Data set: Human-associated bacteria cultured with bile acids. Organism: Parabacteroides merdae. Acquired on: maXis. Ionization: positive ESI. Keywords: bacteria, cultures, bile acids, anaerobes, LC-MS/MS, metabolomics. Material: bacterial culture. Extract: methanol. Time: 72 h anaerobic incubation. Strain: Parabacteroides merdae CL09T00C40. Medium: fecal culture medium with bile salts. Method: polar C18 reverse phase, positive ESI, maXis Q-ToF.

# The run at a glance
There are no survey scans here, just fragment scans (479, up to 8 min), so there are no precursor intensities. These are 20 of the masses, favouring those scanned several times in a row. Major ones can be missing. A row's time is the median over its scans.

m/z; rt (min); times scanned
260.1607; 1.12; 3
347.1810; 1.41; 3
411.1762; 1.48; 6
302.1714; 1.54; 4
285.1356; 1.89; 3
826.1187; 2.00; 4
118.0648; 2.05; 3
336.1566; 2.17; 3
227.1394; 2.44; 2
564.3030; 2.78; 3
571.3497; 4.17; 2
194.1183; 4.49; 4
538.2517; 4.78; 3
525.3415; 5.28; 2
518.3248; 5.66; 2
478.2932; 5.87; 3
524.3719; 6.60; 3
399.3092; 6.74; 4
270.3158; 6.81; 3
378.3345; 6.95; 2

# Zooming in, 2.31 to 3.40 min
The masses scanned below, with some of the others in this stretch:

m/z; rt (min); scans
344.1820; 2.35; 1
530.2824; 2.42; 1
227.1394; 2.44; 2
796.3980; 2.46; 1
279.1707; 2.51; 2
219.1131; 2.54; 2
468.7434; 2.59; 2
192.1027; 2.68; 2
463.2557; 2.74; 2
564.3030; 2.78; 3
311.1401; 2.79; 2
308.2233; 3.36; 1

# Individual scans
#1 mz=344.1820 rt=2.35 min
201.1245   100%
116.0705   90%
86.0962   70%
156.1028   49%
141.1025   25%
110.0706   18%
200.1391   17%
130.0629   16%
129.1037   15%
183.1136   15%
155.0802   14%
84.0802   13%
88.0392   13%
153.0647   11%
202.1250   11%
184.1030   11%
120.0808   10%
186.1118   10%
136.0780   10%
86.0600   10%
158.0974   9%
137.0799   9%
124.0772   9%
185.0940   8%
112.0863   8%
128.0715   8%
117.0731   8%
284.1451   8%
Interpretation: The ion is C15H26N3O6+. (p = 0.99). Likely class: Carboxylic acids and derivatives.
Annotated peaks: 84.0802 = C5H10N+; 86.0600 = C4H8NO+; 86.0962 = C5H12N+; 88.0392 = C3H6NO2+; 110.0706 = C5H8N3+; 112.0863 = C5H10N3+; 116.0705 = C5H10NO2+; 120.0808 = C8H10N+; 137.0799 = C5H13O4+; 141.1025 = C7H13N2O+; 183.1136 = C9H15N2O2+; 186.1118 = C9H16NO3+; 200.1391 = C9H18N3O2+

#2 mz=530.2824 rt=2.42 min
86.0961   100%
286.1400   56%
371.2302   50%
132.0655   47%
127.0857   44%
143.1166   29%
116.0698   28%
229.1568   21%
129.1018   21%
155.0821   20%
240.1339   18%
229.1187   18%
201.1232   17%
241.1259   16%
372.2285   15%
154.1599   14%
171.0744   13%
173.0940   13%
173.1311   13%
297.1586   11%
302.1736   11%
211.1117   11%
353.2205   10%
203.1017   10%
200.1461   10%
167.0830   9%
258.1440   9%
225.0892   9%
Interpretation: Best ion formula, uncertain: C23H40N5O9+. (p = 0.56).
Possible structures for C23H39N5O9 [M+H]+ (probability): CCC(C)C(N)C(=O)NC(CC(=O)O)C(=O)NC(CC(C)C)C(=O)NCC(=O)N1CC(O)CC1C(=O)O (in silico) (0.13); none of these (0.87)
Annotated peaks: 86.0961 = C5H12N+; 116.0698 = C5H10NO2+; 127.0857 = C6H11N2O+; 129.1018 = C6H13N2O+; 132.0655 = C5H10NO3+; 155.0821 = C7H11N2O2+; 171.0744 = C5H9N5O2+•; 173.0940 = C10H11N3+•; 201.1232 = C9H17N2O3+; 203.1017 = C8H15N2O4+; 211.1117 = C15H15O+; 229.1187 = C10H17N2O4+; 229.1568 = C14H19N3+•; 240.1339 = C11H18N3O3+; 258.1440 = C11H20N3O4+; 286.1400 = C12H20N3O5+; 372.2285 = C21H30N3O3+

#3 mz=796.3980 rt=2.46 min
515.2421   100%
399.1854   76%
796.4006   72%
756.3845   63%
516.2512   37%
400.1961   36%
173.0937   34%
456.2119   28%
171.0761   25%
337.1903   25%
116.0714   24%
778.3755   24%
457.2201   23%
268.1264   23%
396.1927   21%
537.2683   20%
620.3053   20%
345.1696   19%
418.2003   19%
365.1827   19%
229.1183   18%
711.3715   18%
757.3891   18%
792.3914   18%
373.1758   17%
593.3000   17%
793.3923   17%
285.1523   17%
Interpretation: By mass alone: 171.0761 C7H11N2O3+, 116.0714 C5H10NO2+.

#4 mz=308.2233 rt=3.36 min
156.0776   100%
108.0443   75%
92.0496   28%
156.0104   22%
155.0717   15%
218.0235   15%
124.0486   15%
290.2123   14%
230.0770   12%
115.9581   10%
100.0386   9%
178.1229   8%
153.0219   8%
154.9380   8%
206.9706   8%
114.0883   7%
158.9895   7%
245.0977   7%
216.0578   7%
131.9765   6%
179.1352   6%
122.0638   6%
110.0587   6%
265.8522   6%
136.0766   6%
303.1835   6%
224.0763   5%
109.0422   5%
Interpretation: Likely formula C18H29NO3 ([M+H]+, ion C18H30NO3+). (p = 0.88).
Annotated peaks: 92.0496 = C6H6N+; 100.0386 = C4H6NO2+; 108.0443 = C6H6NO+; 178.1229 = C11H16NO+; 290.2123 = C18H28NO2+ loss of H2O

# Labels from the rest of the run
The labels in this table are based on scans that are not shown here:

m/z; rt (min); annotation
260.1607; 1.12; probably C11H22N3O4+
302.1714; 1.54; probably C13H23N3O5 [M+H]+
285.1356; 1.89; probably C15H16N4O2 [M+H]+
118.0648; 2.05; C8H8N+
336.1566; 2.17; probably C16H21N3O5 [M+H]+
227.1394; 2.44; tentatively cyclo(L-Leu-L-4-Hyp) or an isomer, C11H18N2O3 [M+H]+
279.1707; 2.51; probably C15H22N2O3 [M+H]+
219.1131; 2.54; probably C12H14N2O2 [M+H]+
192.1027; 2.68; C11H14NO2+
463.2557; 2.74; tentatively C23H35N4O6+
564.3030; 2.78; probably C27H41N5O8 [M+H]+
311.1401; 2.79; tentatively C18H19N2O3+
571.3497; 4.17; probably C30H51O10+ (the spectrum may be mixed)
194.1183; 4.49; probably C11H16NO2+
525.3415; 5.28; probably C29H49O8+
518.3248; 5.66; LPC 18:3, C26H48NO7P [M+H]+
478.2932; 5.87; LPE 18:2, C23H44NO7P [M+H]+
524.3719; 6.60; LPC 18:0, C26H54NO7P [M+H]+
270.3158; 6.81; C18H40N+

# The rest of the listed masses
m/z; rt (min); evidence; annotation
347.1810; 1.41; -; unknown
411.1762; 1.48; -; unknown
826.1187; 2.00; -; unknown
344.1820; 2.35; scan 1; C15H26N3O6+
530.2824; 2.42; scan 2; tentatively C23H40N5O9+
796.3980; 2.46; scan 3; unknown
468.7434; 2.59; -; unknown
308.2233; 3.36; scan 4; probably C18H29NO3 [M+H]+
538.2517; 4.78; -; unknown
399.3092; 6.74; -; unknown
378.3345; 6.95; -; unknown